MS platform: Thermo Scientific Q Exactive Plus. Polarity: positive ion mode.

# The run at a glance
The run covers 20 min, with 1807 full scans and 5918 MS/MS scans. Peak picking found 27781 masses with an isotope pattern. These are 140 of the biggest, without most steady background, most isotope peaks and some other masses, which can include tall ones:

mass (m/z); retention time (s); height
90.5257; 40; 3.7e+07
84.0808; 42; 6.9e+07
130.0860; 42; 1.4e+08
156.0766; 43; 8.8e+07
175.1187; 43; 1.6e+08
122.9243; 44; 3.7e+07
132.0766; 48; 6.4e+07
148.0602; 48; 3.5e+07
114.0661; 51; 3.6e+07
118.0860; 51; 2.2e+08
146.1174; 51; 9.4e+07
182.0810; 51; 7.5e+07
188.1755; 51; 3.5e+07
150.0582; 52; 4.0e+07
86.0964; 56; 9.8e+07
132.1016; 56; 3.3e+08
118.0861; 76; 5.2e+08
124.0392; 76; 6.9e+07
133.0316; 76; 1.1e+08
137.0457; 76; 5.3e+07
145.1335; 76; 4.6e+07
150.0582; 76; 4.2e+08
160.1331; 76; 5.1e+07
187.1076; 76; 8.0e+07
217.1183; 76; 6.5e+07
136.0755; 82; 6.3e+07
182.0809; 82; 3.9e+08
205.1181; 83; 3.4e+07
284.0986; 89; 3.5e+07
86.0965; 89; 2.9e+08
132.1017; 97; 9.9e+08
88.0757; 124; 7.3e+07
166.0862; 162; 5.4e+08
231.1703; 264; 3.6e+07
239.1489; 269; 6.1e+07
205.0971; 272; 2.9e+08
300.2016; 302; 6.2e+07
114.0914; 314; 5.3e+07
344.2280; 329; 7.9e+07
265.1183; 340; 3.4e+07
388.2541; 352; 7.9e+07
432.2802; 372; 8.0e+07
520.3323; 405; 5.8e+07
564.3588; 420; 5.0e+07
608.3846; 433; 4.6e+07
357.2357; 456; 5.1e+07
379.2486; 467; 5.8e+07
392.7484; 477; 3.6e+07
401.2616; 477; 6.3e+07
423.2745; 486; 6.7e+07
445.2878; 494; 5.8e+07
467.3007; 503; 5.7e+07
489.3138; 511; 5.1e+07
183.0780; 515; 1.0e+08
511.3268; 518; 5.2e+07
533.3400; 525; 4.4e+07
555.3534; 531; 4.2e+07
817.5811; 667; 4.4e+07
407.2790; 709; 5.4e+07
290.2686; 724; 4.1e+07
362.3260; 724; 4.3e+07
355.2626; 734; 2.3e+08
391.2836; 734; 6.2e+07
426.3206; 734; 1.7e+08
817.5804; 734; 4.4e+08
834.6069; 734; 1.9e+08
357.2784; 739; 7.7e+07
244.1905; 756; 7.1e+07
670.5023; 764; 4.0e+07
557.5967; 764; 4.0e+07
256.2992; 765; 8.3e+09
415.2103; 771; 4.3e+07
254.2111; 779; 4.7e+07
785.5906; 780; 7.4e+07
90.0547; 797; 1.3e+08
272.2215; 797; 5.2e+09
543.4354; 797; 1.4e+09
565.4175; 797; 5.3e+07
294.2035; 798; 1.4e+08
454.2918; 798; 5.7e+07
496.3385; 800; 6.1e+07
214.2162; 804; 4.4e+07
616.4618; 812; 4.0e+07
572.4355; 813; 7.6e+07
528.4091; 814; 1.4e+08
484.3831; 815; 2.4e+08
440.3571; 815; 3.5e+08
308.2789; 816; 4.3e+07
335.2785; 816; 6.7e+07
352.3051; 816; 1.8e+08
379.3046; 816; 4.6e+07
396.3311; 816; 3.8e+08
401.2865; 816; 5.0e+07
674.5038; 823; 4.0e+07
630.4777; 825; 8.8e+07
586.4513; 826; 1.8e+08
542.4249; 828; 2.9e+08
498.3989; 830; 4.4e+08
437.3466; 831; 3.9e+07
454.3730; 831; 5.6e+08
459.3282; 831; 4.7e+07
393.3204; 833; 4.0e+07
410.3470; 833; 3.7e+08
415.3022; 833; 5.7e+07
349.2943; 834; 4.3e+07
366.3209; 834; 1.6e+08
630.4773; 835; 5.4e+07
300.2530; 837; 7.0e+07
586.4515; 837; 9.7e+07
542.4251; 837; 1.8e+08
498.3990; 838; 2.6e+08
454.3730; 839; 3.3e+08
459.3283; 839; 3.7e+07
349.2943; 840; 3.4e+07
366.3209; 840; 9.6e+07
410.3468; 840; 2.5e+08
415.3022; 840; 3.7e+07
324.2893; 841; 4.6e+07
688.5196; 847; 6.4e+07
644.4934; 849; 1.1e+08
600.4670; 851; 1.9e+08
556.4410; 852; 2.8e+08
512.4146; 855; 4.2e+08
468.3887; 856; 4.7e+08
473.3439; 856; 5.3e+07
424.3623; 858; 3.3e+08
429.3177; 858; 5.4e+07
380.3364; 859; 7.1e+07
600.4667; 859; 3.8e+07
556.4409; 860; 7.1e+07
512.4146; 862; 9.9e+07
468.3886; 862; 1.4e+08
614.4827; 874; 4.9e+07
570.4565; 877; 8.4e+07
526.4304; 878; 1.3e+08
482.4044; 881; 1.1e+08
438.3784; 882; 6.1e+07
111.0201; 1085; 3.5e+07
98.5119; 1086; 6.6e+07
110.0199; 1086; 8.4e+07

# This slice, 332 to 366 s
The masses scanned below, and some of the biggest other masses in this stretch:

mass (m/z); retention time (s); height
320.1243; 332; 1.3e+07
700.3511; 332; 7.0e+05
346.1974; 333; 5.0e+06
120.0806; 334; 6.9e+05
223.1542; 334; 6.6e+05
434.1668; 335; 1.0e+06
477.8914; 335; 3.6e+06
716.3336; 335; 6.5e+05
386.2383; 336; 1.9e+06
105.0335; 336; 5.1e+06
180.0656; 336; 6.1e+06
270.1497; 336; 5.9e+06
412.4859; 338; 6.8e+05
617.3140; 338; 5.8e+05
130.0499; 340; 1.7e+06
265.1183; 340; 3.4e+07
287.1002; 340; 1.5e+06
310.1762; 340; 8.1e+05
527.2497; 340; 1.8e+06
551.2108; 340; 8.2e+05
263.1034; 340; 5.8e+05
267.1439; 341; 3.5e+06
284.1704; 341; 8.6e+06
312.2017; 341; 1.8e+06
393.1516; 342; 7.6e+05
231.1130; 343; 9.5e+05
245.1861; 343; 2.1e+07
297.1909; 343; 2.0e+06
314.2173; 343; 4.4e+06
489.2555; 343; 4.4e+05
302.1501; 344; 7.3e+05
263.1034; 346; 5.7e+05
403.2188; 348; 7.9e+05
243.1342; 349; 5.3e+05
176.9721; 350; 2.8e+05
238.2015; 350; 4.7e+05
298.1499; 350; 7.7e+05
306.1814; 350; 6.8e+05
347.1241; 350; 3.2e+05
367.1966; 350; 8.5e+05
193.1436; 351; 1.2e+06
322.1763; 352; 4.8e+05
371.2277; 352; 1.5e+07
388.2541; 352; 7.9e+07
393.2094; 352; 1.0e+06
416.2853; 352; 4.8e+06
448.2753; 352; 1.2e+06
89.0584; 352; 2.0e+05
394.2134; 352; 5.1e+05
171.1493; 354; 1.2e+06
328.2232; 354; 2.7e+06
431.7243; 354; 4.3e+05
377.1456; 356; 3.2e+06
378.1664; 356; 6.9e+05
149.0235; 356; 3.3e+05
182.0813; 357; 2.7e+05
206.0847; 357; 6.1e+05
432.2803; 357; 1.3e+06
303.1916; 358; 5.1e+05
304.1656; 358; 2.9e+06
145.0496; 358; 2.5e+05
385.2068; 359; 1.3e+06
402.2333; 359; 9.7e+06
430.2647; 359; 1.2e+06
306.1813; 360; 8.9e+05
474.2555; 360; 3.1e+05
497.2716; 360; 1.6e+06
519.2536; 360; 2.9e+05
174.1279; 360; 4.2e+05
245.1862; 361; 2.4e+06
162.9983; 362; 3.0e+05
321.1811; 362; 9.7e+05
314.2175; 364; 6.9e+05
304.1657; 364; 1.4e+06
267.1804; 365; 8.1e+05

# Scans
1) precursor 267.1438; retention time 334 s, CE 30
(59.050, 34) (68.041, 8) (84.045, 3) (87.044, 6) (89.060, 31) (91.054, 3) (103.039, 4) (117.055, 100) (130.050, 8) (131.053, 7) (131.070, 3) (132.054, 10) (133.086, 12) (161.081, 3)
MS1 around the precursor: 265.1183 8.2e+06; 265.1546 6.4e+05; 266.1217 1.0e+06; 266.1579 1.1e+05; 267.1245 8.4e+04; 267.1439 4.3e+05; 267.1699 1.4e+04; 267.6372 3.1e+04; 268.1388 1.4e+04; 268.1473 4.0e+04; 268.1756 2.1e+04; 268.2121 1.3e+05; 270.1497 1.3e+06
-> Ion formula C11H23O7+; adduct and structure open. Confidence 1.00. Class: Carboxylic acids and derivatives.
Peak assignments:
59.050 C3H7O+
87.044 C4H7O2+
89.060 C4H9O2+
117.055 C5H9O3+
133.086 C6H13O3+

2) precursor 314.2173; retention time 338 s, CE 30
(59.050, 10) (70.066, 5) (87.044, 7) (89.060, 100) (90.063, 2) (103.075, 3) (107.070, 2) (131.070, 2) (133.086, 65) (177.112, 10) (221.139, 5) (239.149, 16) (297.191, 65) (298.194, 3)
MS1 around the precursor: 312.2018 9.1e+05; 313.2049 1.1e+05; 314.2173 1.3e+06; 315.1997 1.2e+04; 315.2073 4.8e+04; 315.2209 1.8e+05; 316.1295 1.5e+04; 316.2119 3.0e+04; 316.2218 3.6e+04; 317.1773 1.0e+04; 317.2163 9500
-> Likely formula C13H28O7 ([M+NH4]+, ion C13H32NO7+). Confidence 0.99. Class: Organooxygen compounds.
Peak assignments:
59.050 C3H7O+
87.044 C4H7O2+
89.060 C4H9O2+
133.086 C6H13O3+
221.139 C10H21O5+
239.149 C10H23O6+
297.191 C13H29O7+

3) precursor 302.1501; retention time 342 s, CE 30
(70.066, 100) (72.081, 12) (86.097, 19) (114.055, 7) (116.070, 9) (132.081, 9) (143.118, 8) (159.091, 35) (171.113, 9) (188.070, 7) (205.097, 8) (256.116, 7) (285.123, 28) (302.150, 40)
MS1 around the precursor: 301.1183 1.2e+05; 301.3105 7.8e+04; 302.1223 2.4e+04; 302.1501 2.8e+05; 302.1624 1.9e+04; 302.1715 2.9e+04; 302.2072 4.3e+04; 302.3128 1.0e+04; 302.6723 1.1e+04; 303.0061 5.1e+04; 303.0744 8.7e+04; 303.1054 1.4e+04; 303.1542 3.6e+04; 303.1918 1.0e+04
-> [M+H]+ of C16H19N3O3; probably trp-pro, NC(Cc1c[nH]c2ccccc12)C(=O)N1CCCC1C(=O)O or a near isomer. Confidence 0.77. Class: Carboxylic acids and derivatives.
Peak assignments:
70.066 C4H8N+
72.081 C4H10N+
86.097 C5H12N+
114.055 C5H8NO2+
116.070 C5H10NO2+
132.081 C9H10N+
143.118 C7H15N2O+
159.091 C10H11N2+
171.113 C8H15N2O2+
188.070 C11H10NO2+
205.097 C11H13N2O2+
285.123 C16H17N2O3+
302.150 C16H20N3O3+ (precursor)

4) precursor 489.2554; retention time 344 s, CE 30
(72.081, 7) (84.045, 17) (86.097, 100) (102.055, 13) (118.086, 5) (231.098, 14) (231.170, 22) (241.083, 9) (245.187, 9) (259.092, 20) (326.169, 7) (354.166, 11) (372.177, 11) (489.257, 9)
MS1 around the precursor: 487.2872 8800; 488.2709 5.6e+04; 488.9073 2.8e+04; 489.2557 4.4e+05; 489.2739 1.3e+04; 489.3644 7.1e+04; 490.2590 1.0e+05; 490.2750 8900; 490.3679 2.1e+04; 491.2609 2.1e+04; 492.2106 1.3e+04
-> Likely formula C21H36N4O9 ([M+H]+, ion C21H37N4O9+). Confidence 0.95. Class: Polypeptides.
Peak assignments:
72.081 C4H10N+
84.045 C4H6NO+
86.097 C5H12N+
102.055 C4H8NO2+
118.086 C5H12NO2+
231.098 C9H15N2O5+
231.170 C11H23N2O3+
241.083 C10H13N2O5+
245.187 C12H25N2O3+
259.092 C10H15N2O6+
354.166 C16H24N3O6+
372.177 C16H26N3O7+
489.257 C21H37N4O9+ (precursor)

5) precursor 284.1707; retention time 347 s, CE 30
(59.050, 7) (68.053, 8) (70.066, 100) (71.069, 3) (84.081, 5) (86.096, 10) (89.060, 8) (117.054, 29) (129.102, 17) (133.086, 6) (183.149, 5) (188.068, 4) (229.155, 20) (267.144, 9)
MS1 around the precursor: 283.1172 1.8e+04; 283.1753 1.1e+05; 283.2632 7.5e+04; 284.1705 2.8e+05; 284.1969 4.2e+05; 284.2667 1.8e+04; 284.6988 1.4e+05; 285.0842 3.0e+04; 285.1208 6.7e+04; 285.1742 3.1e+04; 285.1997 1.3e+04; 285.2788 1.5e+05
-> Ion formula C11H26NO7+; adduct and structure open. A better scan would help confirm this. Confidence 0.96. The spectrum may be mixed.
Peak assignments:
59.050 C3H7O+
89.060 C4H9O2+
117.054 C5H9O3+
133.086 C6H13O3+
267.144 C11H23O7+

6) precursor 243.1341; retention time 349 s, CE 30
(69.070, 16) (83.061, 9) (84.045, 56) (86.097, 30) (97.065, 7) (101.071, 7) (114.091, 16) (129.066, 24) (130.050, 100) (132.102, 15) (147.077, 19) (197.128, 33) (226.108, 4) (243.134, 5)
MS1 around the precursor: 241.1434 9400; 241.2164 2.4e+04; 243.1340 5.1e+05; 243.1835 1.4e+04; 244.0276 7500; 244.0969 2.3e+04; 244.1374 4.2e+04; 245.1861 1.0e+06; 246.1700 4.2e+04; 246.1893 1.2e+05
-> Likely formula C11H18N2O4 ([M+H]+, ion C11H19N2O4+). Confidence 0.73. Class: Carboxylic acids and derivatives.
Peak assignments:
69.070 C5H9+
83.061 C4H7N2+
84.045 C4H6NO+
86.097 C5H12N+
97.065 C6H9O+
101.071 C4H9N2O+
114.091 C6H12NO+
129.066 C5H9N2O2+
130.050 C5H8NO3+
132.102 C6H14NO2+
147.077 C5H11N2O3+
197.128 C10H17N2O2+
243.134 C11H19N2O4+ (precursor)

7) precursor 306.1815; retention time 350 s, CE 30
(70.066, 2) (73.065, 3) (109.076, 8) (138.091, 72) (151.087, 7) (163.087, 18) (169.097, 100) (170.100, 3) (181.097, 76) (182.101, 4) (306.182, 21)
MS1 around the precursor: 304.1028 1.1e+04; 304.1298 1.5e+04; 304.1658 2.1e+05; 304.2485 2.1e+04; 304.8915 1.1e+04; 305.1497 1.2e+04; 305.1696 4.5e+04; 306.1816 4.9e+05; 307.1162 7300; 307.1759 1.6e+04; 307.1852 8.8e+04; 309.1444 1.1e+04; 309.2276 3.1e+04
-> Formula candidates: C16H24N3O3+, score 0.81. Top candidate: [M+H]+ of C16H23N3O3. Under C16H24N3O3+: peaks explained: 181.097 C9H13N2O2+, 169.097 C8H13N2O2+, 163.087 C9H11N2O+, 151.087 C8H11N2O+, 138.091 C8H12NO+, 109.076 C6H9N2+. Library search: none.

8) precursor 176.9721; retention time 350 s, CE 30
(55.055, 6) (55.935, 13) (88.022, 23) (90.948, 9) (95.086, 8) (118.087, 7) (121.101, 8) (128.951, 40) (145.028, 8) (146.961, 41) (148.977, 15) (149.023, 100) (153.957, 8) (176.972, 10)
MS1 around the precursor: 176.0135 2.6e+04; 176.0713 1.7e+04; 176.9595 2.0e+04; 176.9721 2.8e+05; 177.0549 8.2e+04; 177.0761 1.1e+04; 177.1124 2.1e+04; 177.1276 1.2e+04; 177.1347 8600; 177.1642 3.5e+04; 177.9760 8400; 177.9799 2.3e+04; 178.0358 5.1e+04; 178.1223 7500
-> Reads as inorganic or metal-containing ion. Confidence 0.80.

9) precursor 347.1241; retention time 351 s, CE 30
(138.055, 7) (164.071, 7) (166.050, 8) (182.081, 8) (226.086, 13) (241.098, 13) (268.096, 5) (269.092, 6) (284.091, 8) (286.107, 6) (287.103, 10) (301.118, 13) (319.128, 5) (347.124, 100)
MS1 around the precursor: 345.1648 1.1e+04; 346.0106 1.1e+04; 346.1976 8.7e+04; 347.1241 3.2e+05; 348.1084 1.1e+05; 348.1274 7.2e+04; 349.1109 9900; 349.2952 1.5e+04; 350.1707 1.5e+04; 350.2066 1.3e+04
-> Likely formula C17H18N2O6 ([M+H]+, ion C17H19N2O6+). Confidence 0.79.
Peak assignments:
138.055 C7H8NO2+
164.071 C9H10NO2+
166.050 C8H8NO3+
182.081 C9H12NO3+
226.086 C14H12NO2+
241.098 C14H13N2O2+
268.096 C16H14NO3+
269.092 C15H13N2O3+
284.091 C16H14NO4+
286.107 C16H16NO4+
287.103 C15H15N2O4+
301.118 C16H17N2O4+
319.128 C16H19N2O5+
347.124 C17H19N2O6+ (precursor)

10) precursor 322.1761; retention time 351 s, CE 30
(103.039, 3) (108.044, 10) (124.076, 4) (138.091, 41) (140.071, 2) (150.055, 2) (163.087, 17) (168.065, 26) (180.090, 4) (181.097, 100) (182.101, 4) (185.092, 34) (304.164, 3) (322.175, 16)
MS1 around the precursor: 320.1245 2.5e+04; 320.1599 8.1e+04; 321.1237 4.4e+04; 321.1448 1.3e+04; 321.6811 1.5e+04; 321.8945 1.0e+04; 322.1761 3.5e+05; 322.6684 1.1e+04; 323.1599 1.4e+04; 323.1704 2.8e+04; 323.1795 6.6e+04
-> Ion formula C16H24N3O4+; adduct and structure open. Another ion of the same compound would help confirm this. Confidence 0.94.
Peak assignments:
108.044 C6H6NO+
138.091 C8H12NO+
163.087 C9H11N2O+
168.065 C8H10NO3+
181.097 C9H13N2O2+
185.092 C8H13N2O3+
322.175 C16H24N3O4+ (precursor)

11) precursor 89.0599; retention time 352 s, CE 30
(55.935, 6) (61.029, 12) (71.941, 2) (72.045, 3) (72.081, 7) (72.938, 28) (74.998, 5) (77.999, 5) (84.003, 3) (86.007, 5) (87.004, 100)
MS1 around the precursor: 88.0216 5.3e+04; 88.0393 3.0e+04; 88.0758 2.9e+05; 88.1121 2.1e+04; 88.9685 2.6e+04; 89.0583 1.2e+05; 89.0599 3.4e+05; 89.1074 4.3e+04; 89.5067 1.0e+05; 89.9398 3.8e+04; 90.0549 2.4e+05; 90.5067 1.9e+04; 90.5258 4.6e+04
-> Likely formula C4H8O2 ([M+H]+, ion C4H9O2+). Much of the strong signal is not assigned to this ion.

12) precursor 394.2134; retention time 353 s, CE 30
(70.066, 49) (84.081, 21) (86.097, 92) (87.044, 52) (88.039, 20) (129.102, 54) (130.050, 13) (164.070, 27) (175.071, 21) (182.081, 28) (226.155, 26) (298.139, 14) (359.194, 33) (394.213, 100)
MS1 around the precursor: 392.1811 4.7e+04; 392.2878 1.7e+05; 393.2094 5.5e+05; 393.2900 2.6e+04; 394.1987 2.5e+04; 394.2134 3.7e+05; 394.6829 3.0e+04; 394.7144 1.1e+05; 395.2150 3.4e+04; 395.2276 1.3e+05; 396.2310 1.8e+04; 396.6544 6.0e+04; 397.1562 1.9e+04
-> Small ions: 130.050 C5H8NO3+, 129.102 C6H13N2O+, 88.039 C3H6NO2+, 87.044 C4H7O2+, 86.097 C5H12N+, 84.081 C5H10N+, 70.066 C4H8N+. Possible markers: 86.097 (leucine or isoleucine immonium), 84.081 (lysine or pipecolate immonium), 70.066 (proline immonium). No formula scored well. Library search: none.

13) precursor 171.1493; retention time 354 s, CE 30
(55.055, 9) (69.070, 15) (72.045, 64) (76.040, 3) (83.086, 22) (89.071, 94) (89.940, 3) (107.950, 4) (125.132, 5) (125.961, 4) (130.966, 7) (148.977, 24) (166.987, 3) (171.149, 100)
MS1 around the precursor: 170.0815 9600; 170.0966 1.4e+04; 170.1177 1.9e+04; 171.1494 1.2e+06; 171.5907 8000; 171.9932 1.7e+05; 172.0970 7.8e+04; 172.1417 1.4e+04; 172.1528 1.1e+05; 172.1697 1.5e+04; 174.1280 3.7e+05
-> Likely formula C9H18N2O ([M+H]+, ion C9H19N2O+). Confidence 0.88.
Candidates for C9H18N2O [M+H]+, with the chance of each:
27% 3-Cyclohexyl-1,1-dimethylurea, CN(C)C(=O)NC1CCCCC1
73% not listed
Peak assignments:
55.055 C4H7+
69.070 C5H9+
72.045 C3H6NO+
83.086 C6H11+
89.071 C3H9N2O+
171.149 C9H19N2O+ (precursor)

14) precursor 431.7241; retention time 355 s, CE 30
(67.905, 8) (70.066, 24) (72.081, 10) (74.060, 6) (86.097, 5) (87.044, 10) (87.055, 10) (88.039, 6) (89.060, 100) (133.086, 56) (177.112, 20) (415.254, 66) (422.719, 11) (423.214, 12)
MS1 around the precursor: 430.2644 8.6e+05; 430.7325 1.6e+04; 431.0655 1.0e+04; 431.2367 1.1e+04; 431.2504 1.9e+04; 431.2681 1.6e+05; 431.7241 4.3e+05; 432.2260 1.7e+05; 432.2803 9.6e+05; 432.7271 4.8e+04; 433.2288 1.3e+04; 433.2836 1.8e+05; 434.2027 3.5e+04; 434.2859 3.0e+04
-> Small ions: 133.086 C6H13O3+, 89.060 C4H9O2+, 88.039 C3H6NO2+, 87.055 C3H7N2O+, 87.044 C4H7O2+, 86.097 C5H12N+, 74.060 C3H8NO+, 72.081 C4H10N+, 70.066 C4H8N+. Possible markers: 133.086 (polyethylene glycol unit), 89.060 (polyethylene glycol unit), 70.066 (proline immonium). No formula scored well. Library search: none. The spectrum may be mixed.

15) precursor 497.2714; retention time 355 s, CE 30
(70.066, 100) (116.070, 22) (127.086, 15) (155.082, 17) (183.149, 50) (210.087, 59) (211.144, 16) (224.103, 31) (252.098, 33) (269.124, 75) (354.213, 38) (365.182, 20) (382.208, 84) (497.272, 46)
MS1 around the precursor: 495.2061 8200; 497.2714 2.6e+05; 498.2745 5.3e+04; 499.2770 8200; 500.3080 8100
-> Likely formula C22H36N6O7 ([M+H]+, ion C22H37N6O7+). Confidence 1.00. Class: Polypeptides.
Peak assignments:
70.066 C4H8N+
116.070 C5H10NO2+
127.086 C6H11N2O+
155.082 C7H11N2O2+
183.149 C10H19N2O+
210.087 C9H12N3O3+
211.144 C11H19N2O2+
224.103 C10H14N3O3+
252.098 C11H14N3O4+
269.124 C11H17N4O4+
354.213 C16H28N5O4+
365.182 C17H25N4O5+
382.208 C17H28N5O5+
497.272 C22H37N6O7+ (precursor)

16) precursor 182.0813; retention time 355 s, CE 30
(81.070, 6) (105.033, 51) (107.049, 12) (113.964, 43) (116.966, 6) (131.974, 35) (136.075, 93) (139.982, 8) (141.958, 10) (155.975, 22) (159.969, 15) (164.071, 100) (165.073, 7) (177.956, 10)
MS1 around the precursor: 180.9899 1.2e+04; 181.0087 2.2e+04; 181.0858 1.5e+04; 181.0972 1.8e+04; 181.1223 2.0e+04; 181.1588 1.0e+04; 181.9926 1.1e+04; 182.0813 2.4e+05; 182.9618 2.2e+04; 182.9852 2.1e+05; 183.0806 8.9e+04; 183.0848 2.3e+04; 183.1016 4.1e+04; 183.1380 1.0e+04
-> Likely formula C9H11NO3 ([M+H]+, ion C9H12NO3+). Confidence 0.86.
Peak assignments:
81.070 C6H9+
105.033 C7H5O+
107.049 C7H7O+
136.075 C8H10NO+
164.071 C9H10NO2+

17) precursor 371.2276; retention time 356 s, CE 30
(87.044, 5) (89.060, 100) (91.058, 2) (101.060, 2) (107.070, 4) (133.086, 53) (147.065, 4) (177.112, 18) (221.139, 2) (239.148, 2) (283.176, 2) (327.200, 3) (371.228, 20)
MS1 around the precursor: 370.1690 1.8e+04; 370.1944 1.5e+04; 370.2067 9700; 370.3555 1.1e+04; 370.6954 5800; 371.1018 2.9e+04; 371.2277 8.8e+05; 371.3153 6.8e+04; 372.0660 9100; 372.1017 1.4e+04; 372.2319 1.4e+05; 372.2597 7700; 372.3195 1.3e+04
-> Best structure, with high confidence: Octaethylene glycol, OCCOCCOCCOCCOCCOCCOCCOCCO (C16H34O9, [M+H]+). Confidence 0.92. Class: Organooxygen compounds.
Candidates for C16H34O9 [M+H]+, with the chance of each:
92% Octaethylene glycol, OCCOCCOCCOCCOCCOCCOCCOCCO
8% not listed
Peak assignments:
87.044 C4H7O2+
89.060 C4H9O2+
133.086 C6H13O3+
177.112 C8H17O4+
371.228 C16H35O9+ (precursor)

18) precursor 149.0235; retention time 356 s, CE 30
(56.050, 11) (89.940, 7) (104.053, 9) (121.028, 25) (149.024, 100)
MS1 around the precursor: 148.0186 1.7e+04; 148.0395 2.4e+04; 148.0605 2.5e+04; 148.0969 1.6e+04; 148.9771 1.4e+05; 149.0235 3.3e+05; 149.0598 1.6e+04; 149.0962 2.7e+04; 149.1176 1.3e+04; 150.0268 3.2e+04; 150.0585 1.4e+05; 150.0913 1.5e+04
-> Tentative composition C8H5O3+.

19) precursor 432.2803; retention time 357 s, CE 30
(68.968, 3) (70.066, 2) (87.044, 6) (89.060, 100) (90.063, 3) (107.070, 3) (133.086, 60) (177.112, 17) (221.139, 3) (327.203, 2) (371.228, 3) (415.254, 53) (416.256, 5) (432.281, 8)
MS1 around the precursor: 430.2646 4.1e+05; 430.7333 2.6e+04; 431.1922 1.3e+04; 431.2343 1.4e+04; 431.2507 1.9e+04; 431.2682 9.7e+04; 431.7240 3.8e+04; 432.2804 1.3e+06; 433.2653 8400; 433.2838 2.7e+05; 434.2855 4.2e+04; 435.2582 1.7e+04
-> Likely Nonaethylene glycol, OCCOCCOCCOCCOCCOCCOCCOCCOCCO (C18H38O10, [M+NH4]+). Confidence 0.87. Class: Organooxygen compounds.
Candidates for C18H38O10 [M+NH4]+, with the chance of each:
87% Nonaethylene glycol, OCCOCCOCCOCCOCCOCCOCCOCCOCCO
13% not listed
Peak assignments:
87.044 C4H7O2+
89.060 C4H9O2+
133.086 C6H13O3+
177.112 C8H17O4+
415.254 C18H39O10+
432.281 C18H42NO10+ (precursor)

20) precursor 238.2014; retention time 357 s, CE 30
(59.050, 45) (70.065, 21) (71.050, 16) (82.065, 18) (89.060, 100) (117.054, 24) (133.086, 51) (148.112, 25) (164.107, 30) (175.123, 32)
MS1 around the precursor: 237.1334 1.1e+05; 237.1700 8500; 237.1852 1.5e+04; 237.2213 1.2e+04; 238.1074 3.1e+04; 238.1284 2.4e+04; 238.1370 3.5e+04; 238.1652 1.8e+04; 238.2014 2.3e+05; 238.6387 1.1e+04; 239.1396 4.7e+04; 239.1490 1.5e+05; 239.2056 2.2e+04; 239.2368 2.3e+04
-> No formula scored well. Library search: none.

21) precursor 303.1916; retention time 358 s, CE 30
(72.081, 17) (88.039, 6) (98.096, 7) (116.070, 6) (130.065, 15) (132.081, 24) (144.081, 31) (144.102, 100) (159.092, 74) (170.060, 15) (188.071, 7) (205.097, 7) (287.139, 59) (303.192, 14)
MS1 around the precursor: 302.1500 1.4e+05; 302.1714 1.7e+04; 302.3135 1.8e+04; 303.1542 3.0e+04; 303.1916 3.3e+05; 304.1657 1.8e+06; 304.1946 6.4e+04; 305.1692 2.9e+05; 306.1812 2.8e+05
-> Likely formula C14H26N2O5 ([M+H]+, ion C14H27N2O5+). Confidence 0.87. Class: Carboxylic acids and derivatives. A better scan would help confirm this.
Peak assignments:
72.081 C4H10N+
88.039 C3H6NO2+
98.096 C6H12N+
116.070 C5H10NO2+
130.065 C9H8N+
132.081 C9H10N+
144.081 C10H10N+
144.102 C7H14NO2+
159.092 C10H11N2+
205.097 C11H13N2O2+
303.192 C14H27N2O5+ (precursor)

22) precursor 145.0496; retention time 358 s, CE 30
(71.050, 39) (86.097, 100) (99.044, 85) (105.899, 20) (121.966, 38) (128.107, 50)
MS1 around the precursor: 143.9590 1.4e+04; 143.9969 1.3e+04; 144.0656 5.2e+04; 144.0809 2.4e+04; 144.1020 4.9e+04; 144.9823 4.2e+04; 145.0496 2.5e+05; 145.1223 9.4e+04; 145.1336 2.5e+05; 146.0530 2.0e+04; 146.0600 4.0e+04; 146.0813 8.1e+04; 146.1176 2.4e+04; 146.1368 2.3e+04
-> Losses from the precursor: CH2O2 to 99.044, C2H2O3 to 71.050. Small ions: 99.044 C5H7O2+, 71.050 C4H7O+. No formula scored well. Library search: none. The spectrum may be mixed.

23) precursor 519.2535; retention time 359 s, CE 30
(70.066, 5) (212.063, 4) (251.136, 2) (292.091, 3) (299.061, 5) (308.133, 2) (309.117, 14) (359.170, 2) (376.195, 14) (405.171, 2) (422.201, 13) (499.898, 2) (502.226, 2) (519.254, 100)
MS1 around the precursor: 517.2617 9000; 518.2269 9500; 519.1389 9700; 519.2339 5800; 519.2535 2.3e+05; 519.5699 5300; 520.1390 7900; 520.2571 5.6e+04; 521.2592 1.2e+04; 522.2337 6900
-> Comes out with scan 15, and the two masses fit one molecule, C22H36N6O7, as [M+H]+ there and [M+Na]+ here. The ion is then C22H36N6NaO7+.
Peak assignments:
70.066 C4H8N+
292.091 C11H15N3NaO5+
308.133 C11H19N5NaO4+
376.195 C16H27N5NaO4+
422.201 C17H29N5NaO6+
502.226 C22H33N5NaO7+
519.254 C22H36N6NaO7+ (precursor)

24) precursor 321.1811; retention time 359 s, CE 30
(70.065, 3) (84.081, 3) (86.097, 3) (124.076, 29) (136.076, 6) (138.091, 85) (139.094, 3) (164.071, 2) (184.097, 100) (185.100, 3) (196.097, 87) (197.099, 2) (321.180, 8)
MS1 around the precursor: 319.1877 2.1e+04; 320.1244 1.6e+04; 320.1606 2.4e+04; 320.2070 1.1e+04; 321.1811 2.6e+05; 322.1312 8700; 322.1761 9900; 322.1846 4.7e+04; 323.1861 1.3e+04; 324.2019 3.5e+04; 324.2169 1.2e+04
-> Formula only (level 4): C17H24N2O4, [M+H]+.
Peak assignments:
124.076 C7H10NO+
136.076 C8H10NO+
138.091 C8H12NO+
184.097 C9H14NO3+
196.097 C10H14NO3+
321.180 C17H25N2O4+ (precursor)

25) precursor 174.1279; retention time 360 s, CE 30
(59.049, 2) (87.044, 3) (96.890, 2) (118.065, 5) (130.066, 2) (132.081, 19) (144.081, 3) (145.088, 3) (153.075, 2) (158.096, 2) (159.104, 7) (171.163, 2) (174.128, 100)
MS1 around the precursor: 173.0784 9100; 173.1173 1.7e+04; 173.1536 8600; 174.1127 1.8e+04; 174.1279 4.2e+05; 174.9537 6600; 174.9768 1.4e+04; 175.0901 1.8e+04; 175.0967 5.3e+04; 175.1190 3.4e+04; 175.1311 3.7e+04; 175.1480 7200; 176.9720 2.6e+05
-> [M+H]+ of C12H15N; probably 2,2,4-Trimethyl-1,2-dihydroquinoline, CC1=CC(C)(C)Nc2ccccc21 or a near isomer. Confidence 0.71. Class: Quinolines and derivatives.
Candidates for C12H15N [M+H]+, with the chance of each:
42% 2,2,4-Trimethyl-1,2-dihydroquinoline, CC1=CC(C)(C)Nc2ccccc21
58% not listed
Peak assignments:
118.065 C8H8N+
130.066 C9H8N+
132.081 C9H10N+
144.081 C10H10N+
145.088 C10H11N+•
158.096 C11H12N+
159.104 C11H13N+•
174.128 C12H16N+ (precursor)

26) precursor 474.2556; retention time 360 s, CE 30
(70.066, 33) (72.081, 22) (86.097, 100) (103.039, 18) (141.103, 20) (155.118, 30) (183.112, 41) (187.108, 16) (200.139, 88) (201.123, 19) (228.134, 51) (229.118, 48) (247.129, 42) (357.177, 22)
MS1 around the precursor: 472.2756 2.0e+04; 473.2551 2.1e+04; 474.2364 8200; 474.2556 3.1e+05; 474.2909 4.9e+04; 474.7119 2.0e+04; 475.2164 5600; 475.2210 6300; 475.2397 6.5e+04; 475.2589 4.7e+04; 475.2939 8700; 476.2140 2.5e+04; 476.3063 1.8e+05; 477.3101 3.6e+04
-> Likely formula C20H35N5O8 ([M+H]+, ion C20H36N5O8+). Confidence 0.98. Class: Polypeptides.
Peak assignments:
70.066 C4H8N+
72.081 C4H10N+
86.097 C5H12N+
103.039 C4H7O3+
141.103 C7H13N2O+
155.118 C8H15N2O+
183.112 C9H15N2O2+
187.108 C8H15N2O3+
200.139 C9H18N3O2+
201.123 C9H17N2O3+
228.134 C10H18N3O3+
229.118 C10H17N2O4+
247.129 C10H19N2O5+
357.177 C15H25N4O6+

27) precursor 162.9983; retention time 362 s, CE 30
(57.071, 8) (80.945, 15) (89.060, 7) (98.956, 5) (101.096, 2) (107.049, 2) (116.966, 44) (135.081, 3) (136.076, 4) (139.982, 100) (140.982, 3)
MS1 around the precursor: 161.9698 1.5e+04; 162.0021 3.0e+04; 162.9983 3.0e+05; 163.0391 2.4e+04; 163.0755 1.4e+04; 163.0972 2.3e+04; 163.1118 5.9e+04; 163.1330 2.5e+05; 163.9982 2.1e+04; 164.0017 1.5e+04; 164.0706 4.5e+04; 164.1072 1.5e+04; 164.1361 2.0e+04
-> Reads as inorganic or metal-containing ion. Confidence 0.80. The spectrum may be mixed.

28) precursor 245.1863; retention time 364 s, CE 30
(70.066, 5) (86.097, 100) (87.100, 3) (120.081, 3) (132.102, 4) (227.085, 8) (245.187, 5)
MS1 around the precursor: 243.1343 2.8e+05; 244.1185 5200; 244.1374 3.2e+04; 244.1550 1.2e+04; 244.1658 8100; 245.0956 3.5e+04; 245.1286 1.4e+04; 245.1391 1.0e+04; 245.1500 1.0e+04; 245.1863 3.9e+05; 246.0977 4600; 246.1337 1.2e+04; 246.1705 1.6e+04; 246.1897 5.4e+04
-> [M+H]+ of C12H24N2O3; a weak lead is Leucylleucine, CC(C)CC(N)C(=O)NC(CC(C)C)C(=O)O or something close to it. Confidence 0.50. Class: Carboxylic acids and derivatives.
Peak assignments:
70.066 C4H8N+
86.097 C5H12N+
132.102 C6H14NO2+
245.187 C12H25N2O3+ (precursor)

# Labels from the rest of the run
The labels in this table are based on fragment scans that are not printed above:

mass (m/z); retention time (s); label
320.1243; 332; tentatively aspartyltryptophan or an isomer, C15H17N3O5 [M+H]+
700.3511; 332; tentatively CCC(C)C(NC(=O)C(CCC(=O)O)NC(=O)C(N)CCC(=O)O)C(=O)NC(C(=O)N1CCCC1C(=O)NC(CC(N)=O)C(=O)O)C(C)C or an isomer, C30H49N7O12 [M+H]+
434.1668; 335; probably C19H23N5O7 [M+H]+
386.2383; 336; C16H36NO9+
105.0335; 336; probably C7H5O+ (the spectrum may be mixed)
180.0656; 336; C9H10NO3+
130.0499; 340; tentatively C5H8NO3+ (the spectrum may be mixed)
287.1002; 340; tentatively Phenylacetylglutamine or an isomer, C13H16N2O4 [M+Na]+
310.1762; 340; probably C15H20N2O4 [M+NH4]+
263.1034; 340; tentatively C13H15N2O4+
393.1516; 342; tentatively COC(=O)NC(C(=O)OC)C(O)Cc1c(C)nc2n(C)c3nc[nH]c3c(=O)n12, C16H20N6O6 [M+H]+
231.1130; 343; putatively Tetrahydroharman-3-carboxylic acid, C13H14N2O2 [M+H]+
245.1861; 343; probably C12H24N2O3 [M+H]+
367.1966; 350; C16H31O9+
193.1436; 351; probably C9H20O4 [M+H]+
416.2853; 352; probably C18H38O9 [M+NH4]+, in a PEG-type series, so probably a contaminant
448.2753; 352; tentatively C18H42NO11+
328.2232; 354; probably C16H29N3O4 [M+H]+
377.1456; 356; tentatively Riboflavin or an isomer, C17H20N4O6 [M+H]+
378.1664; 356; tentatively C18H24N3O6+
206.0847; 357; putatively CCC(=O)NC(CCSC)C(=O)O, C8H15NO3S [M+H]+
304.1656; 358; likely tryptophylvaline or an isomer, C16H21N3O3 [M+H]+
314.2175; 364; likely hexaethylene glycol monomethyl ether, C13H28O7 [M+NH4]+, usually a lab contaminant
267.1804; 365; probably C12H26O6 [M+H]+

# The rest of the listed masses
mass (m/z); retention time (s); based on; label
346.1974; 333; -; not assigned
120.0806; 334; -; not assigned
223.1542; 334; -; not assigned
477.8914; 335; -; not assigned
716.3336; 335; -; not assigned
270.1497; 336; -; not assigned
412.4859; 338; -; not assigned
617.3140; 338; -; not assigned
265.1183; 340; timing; probably [M+H]+ of the molecule that gives 287.1002 (tentatively Phenylacetylglutamine or an isomer)
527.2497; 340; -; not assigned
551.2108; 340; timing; probably [2M+Na]+ of the molecule that gives 287.1002 (tentatively Phenylacetylglutamine or an isomer)
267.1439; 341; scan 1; C11H23O7+
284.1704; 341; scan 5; probably C11H26NO7+ (the spectrum may be mixed), in a PEG-type series, so probably a contaminant
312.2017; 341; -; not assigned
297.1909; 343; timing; probably [M+H]+ of the molecule that gives 314.2173 (C13H28O7), in a PEG-type series, so probably a contaminant
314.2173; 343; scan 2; probably C13H28O7 [M+NH4]+, in a PEG-type series, so probably a contaminant
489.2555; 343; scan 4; probably C21H36N4O9 [M+H]+
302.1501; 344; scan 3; likely trp-pro or an isomer, C16H19N3O3 [M+H]+
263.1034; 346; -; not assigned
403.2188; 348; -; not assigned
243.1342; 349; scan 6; probably C11H18N2O4 [M+H]+
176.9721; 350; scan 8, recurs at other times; probably an inorganic or metal-containing ion (perhaps background, or a peak's tail)
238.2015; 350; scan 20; not assigned
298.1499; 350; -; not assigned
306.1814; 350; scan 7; not assigned
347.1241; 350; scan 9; probably C17H18N2O6 [M+H]+
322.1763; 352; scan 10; probably C16H24N3O4+
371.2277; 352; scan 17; Octaethylene glycol, C16H34O9 [M+H]+, usually a lab contaminant
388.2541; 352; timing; probably [M+NH4]+ of the molecule that gives 371.2277 (Octaethylene glycol), usually a lab contaminant
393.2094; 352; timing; probably [M+Na]+ of the molecule that gives 371.2277 (Octaethylene glycol), usually a lab contaminant
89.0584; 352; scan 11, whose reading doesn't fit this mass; not assigned
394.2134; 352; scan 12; not assigned
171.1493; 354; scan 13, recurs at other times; probably C9H18N2O [M+H]+ (perhaps background, or a peak's tail)
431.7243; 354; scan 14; not assigned
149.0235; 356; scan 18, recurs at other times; tentatively C8H5O3+ (perhaps background, or a peak's tail)
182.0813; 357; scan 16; probably C9H11NO3 [M+H]+
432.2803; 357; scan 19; likely Nonaethylene glycol, C18H38O10 [M+NH4]+, usually a lab contaminant
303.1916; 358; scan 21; probably C14H26N2O5 [M+H]+
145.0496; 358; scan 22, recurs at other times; not assigned (perhaps background, or a peak's tail)
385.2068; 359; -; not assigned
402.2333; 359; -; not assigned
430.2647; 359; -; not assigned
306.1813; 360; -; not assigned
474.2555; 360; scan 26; probably C20H35N5O8 [M+H]+
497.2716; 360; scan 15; probably C22H36N6O7 [M+H]+
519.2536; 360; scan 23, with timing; probably [M+Na]+ of the molecule that gives 497.2716 (C22H36N6O7)
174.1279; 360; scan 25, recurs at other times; likely 2,2,4-Trimethyl-1,2-dihydroquinoline or an isomer, C12H15N [M+H]+, usually a lab contaminant (perhaps background, or a peak's tail)
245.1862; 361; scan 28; tentatively Leucylleucine or an isomer, C12H24N2O3 [M+H]+
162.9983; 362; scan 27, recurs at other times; probably an inorganic or metal-containing ion (perhaps background, or a peak's tail)
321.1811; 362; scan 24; probably C17H24N2O4 [M+H]+
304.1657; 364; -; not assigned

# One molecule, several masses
- At 340 s, 3 masses probably come from one molecule, tentatively Phenylacetylglutamine or an isomer (C13H16N2O4): 287.1002 [M+Na]+, 265.1183 [M+H]+ and 551.2108 [2M+Na]+.
- At 343 s, 2 masses probably come from one molecule, C13H28O7, in a PEG-type series, so probably a contaminant: 314.2173 [M+NH4]+ and 297.1909 [M+H]+.
- At 352 s, 3 masses probably come from one molecule, Octaethylene glycol (C16H34O9), usually a lab contaminant: 371.2277 [M+H]+, 393.2094 [M+Na]+ and 388.2541 [M+NH4]+.
- At 360 s, 2 masses probably come from one molecule, C22H36N6O7: 497.2716 [M+H]+ and 519.2536 [M+Na]+.